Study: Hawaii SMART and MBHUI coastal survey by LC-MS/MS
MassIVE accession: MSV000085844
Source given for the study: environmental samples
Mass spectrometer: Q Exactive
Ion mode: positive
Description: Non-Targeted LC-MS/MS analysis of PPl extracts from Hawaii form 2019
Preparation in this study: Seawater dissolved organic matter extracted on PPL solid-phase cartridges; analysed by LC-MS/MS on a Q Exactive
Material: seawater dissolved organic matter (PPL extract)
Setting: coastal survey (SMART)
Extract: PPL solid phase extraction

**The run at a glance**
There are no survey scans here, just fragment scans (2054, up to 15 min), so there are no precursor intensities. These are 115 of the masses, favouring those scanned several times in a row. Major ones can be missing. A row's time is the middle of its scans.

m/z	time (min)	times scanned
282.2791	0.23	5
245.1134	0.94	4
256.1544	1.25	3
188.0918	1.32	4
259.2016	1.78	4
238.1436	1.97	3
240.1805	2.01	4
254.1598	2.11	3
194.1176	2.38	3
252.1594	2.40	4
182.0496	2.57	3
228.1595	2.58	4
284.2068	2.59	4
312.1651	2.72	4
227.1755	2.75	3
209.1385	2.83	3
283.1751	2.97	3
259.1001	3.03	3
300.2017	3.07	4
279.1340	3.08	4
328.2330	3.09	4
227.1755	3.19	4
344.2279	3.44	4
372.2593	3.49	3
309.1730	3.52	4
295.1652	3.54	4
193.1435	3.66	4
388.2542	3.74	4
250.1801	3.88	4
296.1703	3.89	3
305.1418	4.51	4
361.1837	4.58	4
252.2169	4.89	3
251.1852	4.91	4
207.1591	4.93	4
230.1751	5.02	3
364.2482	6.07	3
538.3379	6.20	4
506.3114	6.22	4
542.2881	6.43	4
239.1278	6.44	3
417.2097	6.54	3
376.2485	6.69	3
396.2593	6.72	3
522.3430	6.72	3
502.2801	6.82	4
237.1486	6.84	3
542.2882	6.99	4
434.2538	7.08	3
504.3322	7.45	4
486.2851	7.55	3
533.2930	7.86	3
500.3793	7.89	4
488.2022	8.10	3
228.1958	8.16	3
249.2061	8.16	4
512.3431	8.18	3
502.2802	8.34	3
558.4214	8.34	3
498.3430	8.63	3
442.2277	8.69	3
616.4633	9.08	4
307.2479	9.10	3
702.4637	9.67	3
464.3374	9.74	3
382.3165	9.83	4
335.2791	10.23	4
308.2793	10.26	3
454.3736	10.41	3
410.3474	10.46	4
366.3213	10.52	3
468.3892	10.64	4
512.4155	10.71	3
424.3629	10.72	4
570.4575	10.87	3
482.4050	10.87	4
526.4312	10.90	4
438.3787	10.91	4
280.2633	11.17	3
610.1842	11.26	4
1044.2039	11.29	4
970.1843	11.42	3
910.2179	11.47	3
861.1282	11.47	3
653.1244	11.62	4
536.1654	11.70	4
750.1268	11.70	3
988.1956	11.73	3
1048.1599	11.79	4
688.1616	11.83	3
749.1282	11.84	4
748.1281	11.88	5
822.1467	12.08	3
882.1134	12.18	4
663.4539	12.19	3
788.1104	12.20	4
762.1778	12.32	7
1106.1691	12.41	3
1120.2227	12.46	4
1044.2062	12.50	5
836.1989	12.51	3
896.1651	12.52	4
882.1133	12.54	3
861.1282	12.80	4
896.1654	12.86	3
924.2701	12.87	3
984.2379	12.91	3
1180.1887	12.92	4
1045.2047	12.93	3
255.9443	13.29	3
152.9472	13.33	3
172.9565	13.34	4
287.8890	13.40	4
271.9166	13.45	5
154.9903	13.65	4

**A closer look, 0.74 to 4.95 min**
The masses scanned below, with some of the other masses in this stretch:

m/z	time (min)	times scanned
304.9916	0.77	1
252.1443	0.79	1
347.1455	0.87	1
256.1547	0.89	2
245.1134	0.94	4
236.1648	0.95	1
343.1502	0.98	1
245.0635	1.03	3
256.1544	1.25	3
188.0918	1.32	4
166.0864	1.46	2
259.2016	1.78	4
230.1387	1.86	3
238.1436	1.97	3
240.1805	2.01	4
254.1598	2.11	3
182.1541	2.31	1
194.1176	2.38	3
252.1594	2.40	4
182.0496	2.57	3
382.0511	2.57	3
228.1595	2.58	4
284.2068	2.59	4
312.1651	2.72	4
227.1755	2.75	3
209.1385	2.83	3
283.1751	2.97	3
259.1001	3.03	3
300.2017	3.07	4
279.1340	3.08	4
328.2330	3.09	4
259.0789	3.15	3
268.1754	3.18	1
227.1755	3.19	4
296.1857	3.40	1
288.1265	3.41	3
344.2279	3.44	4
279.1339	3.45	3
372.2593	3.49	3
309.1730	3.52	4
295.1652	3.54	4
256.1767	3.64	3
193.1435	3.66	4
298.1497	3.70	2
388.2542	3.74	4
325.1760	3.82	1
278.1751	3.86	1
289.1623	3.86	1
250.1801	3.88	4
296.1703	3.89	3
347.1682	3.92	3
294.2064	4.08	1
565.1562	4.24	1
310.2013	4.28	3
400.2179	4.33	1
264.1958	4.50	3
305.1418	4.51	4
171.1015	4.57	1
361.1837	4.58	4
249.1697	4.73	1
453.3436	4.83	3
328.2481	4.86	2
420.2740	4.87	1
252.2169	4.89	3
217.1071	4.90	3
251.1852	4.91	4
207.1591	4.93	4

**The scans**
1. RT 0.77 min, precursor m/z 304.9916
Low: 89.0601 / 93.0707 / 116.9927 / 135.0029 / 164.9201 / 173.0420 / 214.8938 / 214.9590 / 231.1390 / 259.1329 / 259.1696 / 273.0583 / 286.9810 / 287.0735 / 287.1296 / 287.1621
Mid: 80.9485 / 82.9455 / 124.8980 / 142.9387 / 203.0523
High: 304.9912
Losses from the precursor: H2O to 286.9810, C6H10O5 to 142.9387. By mass alone: 93.0707 C7H9+, 89.0601 C4H9O2+. Possible markers: 89.0601 (polyethylene glycol unit).

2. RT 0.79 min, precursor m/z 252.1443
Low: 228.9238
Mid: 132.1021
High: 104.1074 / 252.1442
Best ion formula, uncertain: C10H22NO6+. (p = 0.80).
Fragment ions:
  252.1442 C10H22NO6+ precursor
  132.1021 C6H14NO2+
  104.1074 C5H14NO+

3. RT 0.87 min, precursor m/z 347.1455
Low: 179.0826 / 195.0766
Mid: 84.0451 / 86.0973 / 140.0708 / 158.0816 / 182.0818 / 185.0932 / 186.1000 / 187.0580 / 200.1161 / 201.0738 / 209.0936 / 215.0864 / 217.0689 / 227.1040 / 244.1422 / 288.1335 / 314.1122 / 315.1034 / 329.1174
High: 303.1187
Losses from the precursor: C6H10O5 to 185.0932. By mass alone: 158.0816 C7H12NO3+, 140.0708 C7H10NO2+, 84.0451 C4H6NO+. Possible markers: 84.0451 (glutamate or glutamine fragment). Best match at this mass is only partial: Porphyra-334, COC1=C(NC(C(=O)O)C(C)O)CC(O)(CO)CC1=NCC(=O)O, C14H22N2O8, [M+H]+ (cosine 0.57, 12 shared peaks).

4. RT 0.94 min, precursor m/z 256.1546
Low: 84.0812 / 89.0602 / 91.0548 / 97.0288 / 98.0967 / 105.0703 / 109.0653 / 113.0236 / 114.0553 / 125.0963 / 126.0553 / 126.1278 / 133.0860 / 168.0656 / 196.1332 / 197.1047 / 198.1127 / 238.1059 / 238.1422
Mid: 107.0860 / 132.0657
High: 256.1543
Ion formula C13H22NO4+; adduct and structure open. (p = 0.98).
Fragment ions:
  256.1543 C13H22NO4+ precursor
  198.1127 C10H16NO3+ (loss of C3H6O)
  196.1332 C11H18NO2+ (loss of C2H4O2)
  133.0860 C6H13O3+
  132.0657 C5H10NO3+
  126.0553 C6H8NO2+
  125.0963 C8H13O+
  114.0553 C5H8NO2+
  113.0236 C5H5O3+
  107.0860 C8H11+
  105.0703 C8H9+
  98.0967 C6H12N+
  97.0288 C5H5O2+
  91.0548 C7H7+
  89.0602 C4H9O2+
  84.0812 C5H10N+

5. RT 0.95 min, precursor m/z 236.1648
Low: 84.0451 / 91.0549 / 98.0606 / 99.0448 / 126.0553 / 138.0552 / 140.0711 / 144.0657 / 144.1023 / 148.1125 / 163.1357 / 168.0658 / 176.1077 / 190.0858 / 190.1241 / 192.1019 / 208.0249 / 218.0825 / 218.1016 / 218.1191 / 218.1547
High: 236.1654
Ion C14H22NO2+, likely [M+H]+ of C14H21NO2; structure open. (p = 0.82).
Fragment ions:
  236.1654 C14H22NO2+ precursor
  218.1547 C14H20NO+ (loss of H2O)
  192.1019 C11H14NO2+ (loss of C3H8)
  190.1241 C12H16NO+ (loss of C2H6O)
  176.1077 C11H14NO+ (loss of C3H8O)
  163.1357 C11H17N+•
  148.1125 C10H14N+ (loss of C4H8O2)
  144.1023 C7H14NO2+ (loss of C7H8)
  140.0711 C7H10NO2+ (loss of C7H12)
  138.0552 C7H8NO2+ (loss of C7H14)
  126.0553 C6H8NO2+
  99.0448 C5H7O2+
  98.0606 C5H8NO+
  91.0549 C7H7+
  84.0451 C4H6NO+

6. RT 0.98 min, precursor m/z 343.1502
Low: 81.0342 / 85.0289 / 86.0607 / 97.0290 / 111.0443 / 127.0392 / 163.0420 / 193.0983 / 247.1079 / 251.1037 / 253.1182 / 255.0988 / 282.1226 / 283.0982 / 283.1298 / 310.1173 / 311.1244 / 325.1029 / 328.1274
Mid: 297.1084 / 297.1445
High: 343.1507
Ion C15H23N2O7+, likely [M+H]+ of C15H22N2O7; structure open. (p = 0.92). Likely class: Carboxylic acids and derivatives.
Fragment ions:
  343.1507 C15H23N2O7+ precursor
  328.1274 C14H20N2O7+•
  311.1244 C14H19N2O6+ (loss of CH4O)
  310.1173 C14H18N2O6+•
  297.1445 C14H21N2O5+ (loss of CH2O2)
  297.1084 C13H17N2O6+ (loss of C2H6O)
  283.1298 C13H19N2O5+ (loss of C2H4O2)
  282.1226 C13H18N2O5+•
  255.0988 C11H15N2O5+ (loss of C4H8O2)
  253.1182 C12H17N2O4+ (loss of C3H6O3)
  251.1037 C12H15N2O4+ (loss of C3H8O3)
  247.1079 C13H15N2O3+
  193.0983 C10H13N2O2+
  127.0392 C6H7O3+
  111.0443 C6H7O2+
  97.0290 C5H5O2+
  86.0607 C4H8NO+
  85.0289 C4H5O2+
  81.0342 C5H5O+

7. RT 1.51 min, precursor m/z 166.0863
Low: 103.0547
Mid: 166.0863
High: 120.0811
Neutral formula C9H11NO2 ([M+H]+); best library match Phenylalanine, SMILES NC(Cc1ccccc1)C(=O)O. Compound class: Carboxylic acids and derivatives.
Fragment ions:
  166.0863 C9H12NO2+ precursor
  120.0811 C8H10N+ (loss of CH2O2)
  103.0547 C8H7+ (loss of CH5NO2)

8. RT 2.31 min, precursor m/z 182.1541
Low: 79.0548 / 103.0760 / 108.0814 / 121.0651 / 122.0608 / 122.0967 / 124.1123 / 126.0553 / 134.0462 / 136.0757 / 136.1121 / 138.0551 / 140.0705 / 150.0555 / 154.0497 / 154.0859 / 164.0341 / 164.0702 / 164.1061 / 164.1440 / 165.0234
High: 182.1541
Best ion formula, uncertain: C11H20NO+.

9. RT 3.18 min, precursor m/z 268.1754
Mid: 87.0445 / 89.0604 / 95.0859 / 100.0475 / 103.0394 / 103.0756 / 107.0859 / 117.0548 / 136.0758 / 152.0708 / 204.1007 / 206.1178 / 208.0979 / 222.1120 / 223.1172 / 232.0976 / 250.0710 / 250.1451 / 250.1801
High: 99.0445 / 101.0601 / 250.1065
Losses from the precursor: C2H7N to 223.1172. By mass alone: 103.0756 C5H11O2+, 89.0604 C4H9O2+. Possible markers: 89.0604 (polyethylene glycol unit).

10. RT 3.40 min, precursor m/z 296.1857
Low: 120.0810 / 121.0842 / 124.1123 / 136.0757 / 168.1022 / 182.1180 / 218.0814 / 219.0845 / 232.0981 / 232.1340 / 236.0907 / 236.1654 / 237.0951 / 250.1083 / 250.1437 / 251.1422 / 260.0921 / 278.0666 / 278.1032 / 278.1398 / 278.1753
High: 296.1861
Best ion formula, uncertain: C16H26NO4+.

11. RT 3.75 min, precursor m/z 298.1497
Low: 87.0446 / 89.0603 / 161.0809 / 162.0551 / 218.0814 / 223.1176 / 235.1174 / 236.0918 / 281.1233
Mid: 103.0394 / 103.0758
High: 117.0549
Tentatively COC(=O)COCCOCCOCCOCC(=O)O (C11H20O8, [M+NH4]+). (p = 0.57). Likely class: Carboxylic acids and derivatives.
Candidates for C11H20O8 [M+NH4]+, with the chance of each:
  COC(=O)COCCOCCOCCOCC(=O)O, p=57%
  none of these, p=43%
Fragment ions:
  223.1176 C9H19O6+ (loss of C2H5NO2)
  162.0551 C9H8NO2+
  161.0809 C7H13O4+
  117.0549 C5H9O3+
  103.0758 C5H11O2+
  103.0394 C4H7O3+

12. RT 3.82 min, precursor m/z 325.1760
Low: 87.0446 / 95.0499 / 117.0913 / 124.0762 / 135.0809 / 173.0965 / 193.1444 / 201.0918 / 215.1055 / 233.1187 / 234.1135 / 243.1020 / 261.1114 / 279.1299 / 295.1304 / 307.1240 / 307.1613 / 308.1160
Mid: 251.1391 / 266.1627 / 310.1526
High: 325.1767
Best ion formula, uncertain: C16H25N2O5+. This ion alone may not settle the call. (p = 0.61).
Fragment ions:
  325.1767 C16H25N2O5+ precursor
  310.1526 C15H22N2O5+•
  295.1304 C14H19N2O5+ (loss of C2H6)
  266.1627 C14H22N2O3+•
  251.1391 C13H19N2O3+ (loss of C3H6O2)
  243.1020 C15H15O3+
  234.1135 C13H16NO3+ (loss of C3H9NO2)
  233.1187 C14H17O3+ (loss of C2H8N2O2)
  201.0918 C13H13O2+
  193.1444 C9H21O4+
  173.0965 C12H13O+
  135.0809 C9H11O+
  124.0762 C7H10NO+
  117.0913 C6H13O2+
  95.0499 C6H7O+
  87.0446 C4H7O2+

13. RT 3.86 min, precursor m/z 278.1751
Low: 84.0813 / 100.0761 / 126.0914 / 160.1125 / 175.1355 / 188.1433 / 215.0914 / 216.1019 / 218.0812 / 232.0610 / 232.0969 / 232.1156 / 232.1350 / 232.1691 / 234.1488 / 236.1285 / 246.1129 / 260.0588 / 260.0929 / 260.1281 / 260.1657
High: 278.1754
Ion formula C16H24NO3+; adduct and structure open. (p = 0.99).
Fragment ions:
  278.1754 C16H24NO3+ precursor
  260.1657 C16H22NO2+ (loss of H2O)
  236.1285 C13H18NO3+ (loss of C3H6)
  234.1488 C14H20NO2+ (loss of C2H4O)
  216.1019 C13H14NO2+
  188.1433 C13H18N+ (loss of C3H6O3)
  175.1355 C12H17N+•
  160.1125 C11H14N+
  126.0914 C7H12NO+
  100.0761 C5H10NO+
  84.0813 C5H10N+

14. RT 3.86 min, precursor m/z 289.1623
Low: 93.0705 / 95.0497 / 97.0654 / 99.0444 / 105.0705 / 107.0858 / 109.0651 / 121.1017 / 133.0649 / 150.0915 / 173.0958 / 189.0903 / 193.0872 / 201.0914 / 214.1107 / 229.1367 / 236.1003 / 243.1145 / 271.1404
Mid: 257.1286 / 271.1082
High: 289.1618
Best ion formula, uncertain: C12H26NaO6+. This ion alone may not settle the call.

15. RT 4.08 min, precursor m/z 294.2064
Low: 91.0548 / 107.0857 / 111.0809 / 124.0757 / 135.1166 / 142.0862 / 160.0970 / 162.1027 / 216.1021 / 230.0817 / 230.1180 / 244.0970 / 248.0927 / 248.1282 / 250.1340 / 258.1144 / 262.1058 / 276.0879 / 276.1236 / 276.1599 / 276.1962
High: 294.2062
Best ion formula, uncertain: C17H28NO3+. This scan alone may not settle the call.

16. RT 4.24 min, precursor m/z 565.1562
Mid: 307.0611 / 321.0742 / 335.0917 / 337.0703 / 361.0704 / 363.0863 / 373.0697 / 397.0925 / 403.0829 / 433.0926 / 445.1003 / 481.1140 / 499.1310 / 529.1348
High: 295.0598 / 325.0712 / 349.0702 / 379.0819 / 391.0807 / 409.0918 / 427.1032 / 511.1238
Ion formula C26H29O14+; adduct and structure open. (p = 1.00). Likely class: Flavonoids.
Fragment ions:
  529.1348 C26H25O12+ (loss of 2 H2O)
  511.1238 C26H23O11+ (loss of 3 H2O)
  481.1140 C25H21O10+
  445.1003 C18H21O13+
  433.0926 C24H17O8+
  427.1032 C22H19O9+
  403.0829 C23H15O7+
  397.0925 C21H17O8+
  337.0703 C19H13O6+
  335.0917 C20H15O5+
  325.0712 C18H13O6+
  307.0611 C18H11O5+
  295.0598 C17H11O5+

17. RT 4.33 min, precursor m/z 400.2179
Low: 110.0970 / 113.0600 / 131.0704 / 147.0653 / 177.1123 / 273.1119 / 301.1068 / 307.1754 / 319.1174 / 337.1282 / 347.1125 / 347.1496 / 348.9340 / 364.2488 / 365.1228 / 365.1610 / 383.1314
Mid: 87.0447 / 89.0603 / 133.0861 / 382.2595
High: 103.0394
Best ion formula, uncertain: C16H34NO10+. (p = 0.68).
Fragment ions:
  307.1754 C14H27O7+ (loss of C2H7NO3)
  177.1123 C8H17O4+
  147.0653 C6H11O4+
  133.0861 C6H13O3+
  131.0704 C6H11O3+
  113.0600 C6H9O2+
  103.0394 C4H7O3+
  89.0603 C4H9O2+
  87.0447 C4H7O2+

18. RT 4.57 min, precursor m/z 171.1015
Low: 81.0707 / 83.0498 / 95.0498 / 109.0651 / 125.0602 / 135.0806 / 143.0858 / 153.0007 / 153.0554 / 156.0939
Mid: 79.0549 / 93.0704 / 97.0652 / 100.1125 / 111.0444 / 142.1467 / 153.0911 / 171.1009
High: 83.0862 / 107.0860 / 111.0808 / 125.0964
Ion C9H15O3+, likely [M+H]+ of C9H14O3; structure open. (p = 0.89). Likely class: Lactones.
Fragment ions:
  171.1009 C9H15O3+ precursor
  153.0911 C9H13O2+ (loss of H2O)
  135.0806 C9H11O+ (loss of 2 H2O)
  125.0964 C8H13O+ (loss of CH2O2)
  125.0602 C7H9O2+ (loss of C2H6O)
  111.0808 C7H11O+ (loss of C2H4O2)
  111.0444 C6H7O2+ (loss of C3H8O)
  109.0651 C7H9O+ (loss of C2H6O2)
  107.0860 C8H11+ (loss of CH2O2 + H2O)
  97.0652 C6H9O+ (loss of C3H6O2)
  95.0498 C6H7O+ (loss of C3H8O2)
  93.0704 C7H9+ (loss of C2H6O3)
  83.0862 C6H11+ (loss of C3H4O3)
  83.0498 C5H7O+ (loss of C4H8O2)
  81.0707 C6H9+ (loss of C3H6O3)
  79.0549 C6H7+ (loss of C3H8O3)

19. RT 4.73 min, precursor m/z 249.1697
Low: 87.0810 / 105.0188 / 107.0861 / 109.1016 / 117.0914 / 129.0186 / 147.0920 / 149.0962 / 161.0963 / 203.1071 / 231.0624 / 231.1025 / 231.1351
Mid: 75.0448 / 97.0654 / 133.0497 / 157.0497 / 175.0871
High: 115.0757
Ion C12H25O5+, likely [M+H]+ of C12H24O5; structure open. (p = 0.95).
Fragment ions:
  133.0497 C5H9O4+
  117.0914 C6H13O2+
  115.0757 C6H11O2+
  109.1016 C8H13+
  107.0861 C8H11+
  105.0188 C3H5O4+
  97.0654 C6H9O+
  75.0448 C3H7O2+

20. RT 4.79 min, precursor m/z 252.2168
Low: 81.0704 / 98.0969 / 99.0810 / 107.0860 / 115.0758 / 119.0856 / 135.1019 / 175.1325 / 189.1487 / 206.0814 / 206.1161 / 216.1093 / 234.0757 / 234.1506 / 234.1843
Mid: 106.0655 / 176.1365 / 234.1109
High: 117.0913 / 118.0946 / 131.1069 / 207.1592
Ion C12H30NO4+, likely [M+NH4]+ of C12H26O4; structure open. (p = 0.91). Likely class: Organooxygen compounds.
Fragment ions:
  207.1592 C10H23O4+ (loss of C2H7N)
  189.1487 C10H21O3+
  175.1325 C9H19O3+
  135.1019 C6H15O3+
  131.1069 C7H15O2+
  119.0856 C9H11+
  117.0913 C6H13O2+
  115.0758 C6H11O2+
  107.0860 C8H11+
  99.0810 C6H11O+
  81.0704 C6H9+

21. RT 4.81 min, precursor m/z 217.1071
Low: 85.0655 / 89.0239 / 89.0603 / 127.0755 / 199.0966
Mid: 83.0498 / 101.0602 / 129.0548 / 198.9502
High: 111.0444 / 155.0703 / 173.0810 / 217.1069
Ion formula C10H17O5+; adduct and structure open. (p = 0.99).
Fragment ions:
  217.1069 C10H17O5+ precursor
  199.0966 C10H15O4+ (loss of H2O)
  173.0810 C8H13O4+ (loss of C2H4O)
  155.0703 C8H11O3+ (loss of C2H6O2)
  129.0548 C6H9O3+ (loss of C4H8O2)
  127.0755 C7H11O2+ (loss of C3H6O3)
  111.0444 C6H7O2+
  101.0602 C5H9O2+
  89.0603 C4H9O2+
  83.0498 C5H7O+

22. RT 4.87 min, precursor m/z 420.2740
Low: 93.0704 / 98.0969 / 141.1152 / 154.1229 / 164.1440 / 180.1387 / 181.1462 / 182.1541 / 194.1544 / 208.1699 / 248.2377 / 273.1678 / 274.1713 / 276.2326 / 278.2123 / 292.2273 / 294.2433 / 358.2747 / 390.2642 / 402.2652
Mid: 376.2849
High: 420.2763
Ion formula C24H38NO5+; adduct and structure open. (p = 0.99).
Fragment ions:
  420.2763 C24H38NO5+ precursor
  402.2652 C24H36NO4+ (loss of H2O)
  390.2642 C23H36NO4+ (loss of CH2O)
  376.2849 C23H38NO3+ (loss of CO2)
  358.2747 C23H36NO2+ (loss of CH2O3)
  294.2433 C18H32NO2+
  292.2273 C18H30NO2+
  278.2123 C17H28NO2+
  276.2326 C18H30NO+
  248.2377 C17H30N+
  208.1699 C13H22NO+
  194.1544 C12H20NO+
  180.1387 C11H18NO+
  164.1440 C11H18N+
  154.1229 C9H16NO+
  98.0969 C6H12N+
  93.0704 C7H9+

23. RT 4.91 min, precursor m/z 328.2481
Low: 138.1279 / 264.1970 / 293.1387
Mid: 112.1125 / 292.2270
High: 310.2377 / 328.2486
Ion C18H34NO4+, likely [M+H]+ of C18H33NO4; structure open. (p = 0.83).
Fragment ions:
  328.2486 C18H34NO4+ precursor
  310.2377 C18H32NO3+ (loss of H2O)
  292.2270 C18H30NO2+ (loss of 2 H2O)
  138.1279 C9H16N+
  112.1125 C7H14N+

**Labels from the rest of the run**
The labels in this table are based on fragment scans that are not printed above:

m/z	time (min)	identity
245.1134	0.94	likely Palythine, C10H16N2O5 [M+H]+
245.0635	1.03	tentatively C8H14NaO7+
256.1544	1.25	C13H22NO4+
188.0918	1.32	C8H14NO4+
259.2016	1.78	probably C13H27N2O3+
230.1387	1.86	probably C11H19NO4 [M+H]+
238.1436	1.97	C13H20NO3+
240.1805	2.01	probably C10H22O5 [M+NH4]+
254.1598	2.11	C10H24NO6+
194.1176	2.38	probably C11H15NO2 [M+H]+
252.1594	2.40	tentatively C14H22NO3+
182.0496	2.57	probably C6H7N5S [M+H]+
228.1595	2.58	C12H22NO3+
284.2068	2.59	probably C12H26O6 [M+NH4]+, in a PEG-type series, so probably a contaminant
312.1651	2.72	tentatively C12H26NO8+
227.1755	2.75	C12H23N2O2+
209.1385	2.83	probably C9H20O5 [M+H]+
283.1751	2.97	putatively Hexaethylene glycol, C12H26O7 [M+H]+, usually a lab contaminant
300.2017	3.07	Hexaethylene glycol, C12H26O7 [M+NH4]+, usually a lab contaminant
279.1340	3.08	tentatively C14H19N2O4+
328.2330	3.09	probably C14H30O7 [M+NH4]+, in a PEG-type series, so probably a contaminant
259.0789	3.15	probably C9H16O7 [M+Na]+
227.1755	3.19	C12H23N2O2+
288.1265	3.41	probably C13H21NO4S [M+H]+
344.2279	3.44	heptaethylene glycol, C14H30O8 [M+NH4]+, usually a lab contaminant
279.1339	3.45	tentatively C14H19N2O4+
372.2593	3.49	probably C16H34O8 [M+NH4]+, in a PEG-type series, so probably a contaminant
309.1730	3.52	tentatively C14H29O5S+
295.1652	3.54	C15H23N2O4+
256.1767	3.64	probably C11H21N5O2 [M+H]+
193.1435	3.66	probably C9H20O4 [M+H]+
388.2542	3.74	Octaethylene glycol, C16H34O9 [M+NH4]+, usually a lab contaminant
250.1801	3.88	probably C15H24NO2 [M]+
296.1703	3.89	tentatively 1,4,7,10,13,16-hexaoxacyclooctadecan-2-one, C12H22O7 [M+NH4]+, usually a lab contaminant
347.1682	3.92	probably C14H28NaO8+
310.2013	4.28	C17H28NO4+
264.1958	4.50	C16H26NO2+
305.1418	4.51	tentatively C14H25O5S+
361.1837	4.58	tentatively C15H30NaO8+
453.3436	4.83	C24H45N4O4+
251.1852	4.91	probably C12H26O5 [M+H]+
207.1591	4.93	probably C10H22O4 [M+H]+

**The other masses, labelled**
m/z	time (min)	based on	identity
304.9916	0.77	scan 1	unknown
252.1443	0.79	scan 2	tentatively C10H22NO6+
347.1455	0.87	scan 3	unknown
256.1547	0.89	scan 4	C13H22NO4+
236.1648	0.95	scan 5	probably C14H21NO2 [M+H]+
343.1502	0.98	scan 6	probably C15H22N2O7 [M+H]+
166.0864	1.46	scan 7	putatively Phenylalanine, C9H11NO2 [M+H]+
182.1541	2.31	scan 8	tentatively C11H20NO+
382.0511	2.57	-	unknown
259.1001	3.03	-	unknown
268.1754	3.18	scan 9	unknown
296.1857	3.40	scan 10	tentatively C16H26NO4+
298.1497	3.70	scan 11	tentatively COC(=O)COCCOCCOCCOCC(=O)O, C11H20O8 [M+NH4]+, usually a lab contaminant
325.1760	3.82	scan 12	tentatively C16H25N2O5+
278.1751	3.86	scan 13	C16H24NO3+
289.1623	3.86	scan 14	tentatively C12H26NaO6+
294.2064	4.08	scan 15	tentatively C17H28NO3+
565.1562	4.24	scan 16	C26H29O14+
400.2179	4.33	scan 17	tentatively C16H34NO10+
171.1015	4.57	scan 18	probably C9H14O3 [M+H]+
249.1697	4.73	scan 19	probably C12H24O5 [M+H]+
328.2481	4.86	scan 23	probably C18H33NO4 [M+H]+
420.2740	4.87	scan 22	C24H38NO5+
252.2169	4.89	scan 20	probably C12H26O4 [M+NH4]+
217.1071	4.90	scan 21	C10H17O5+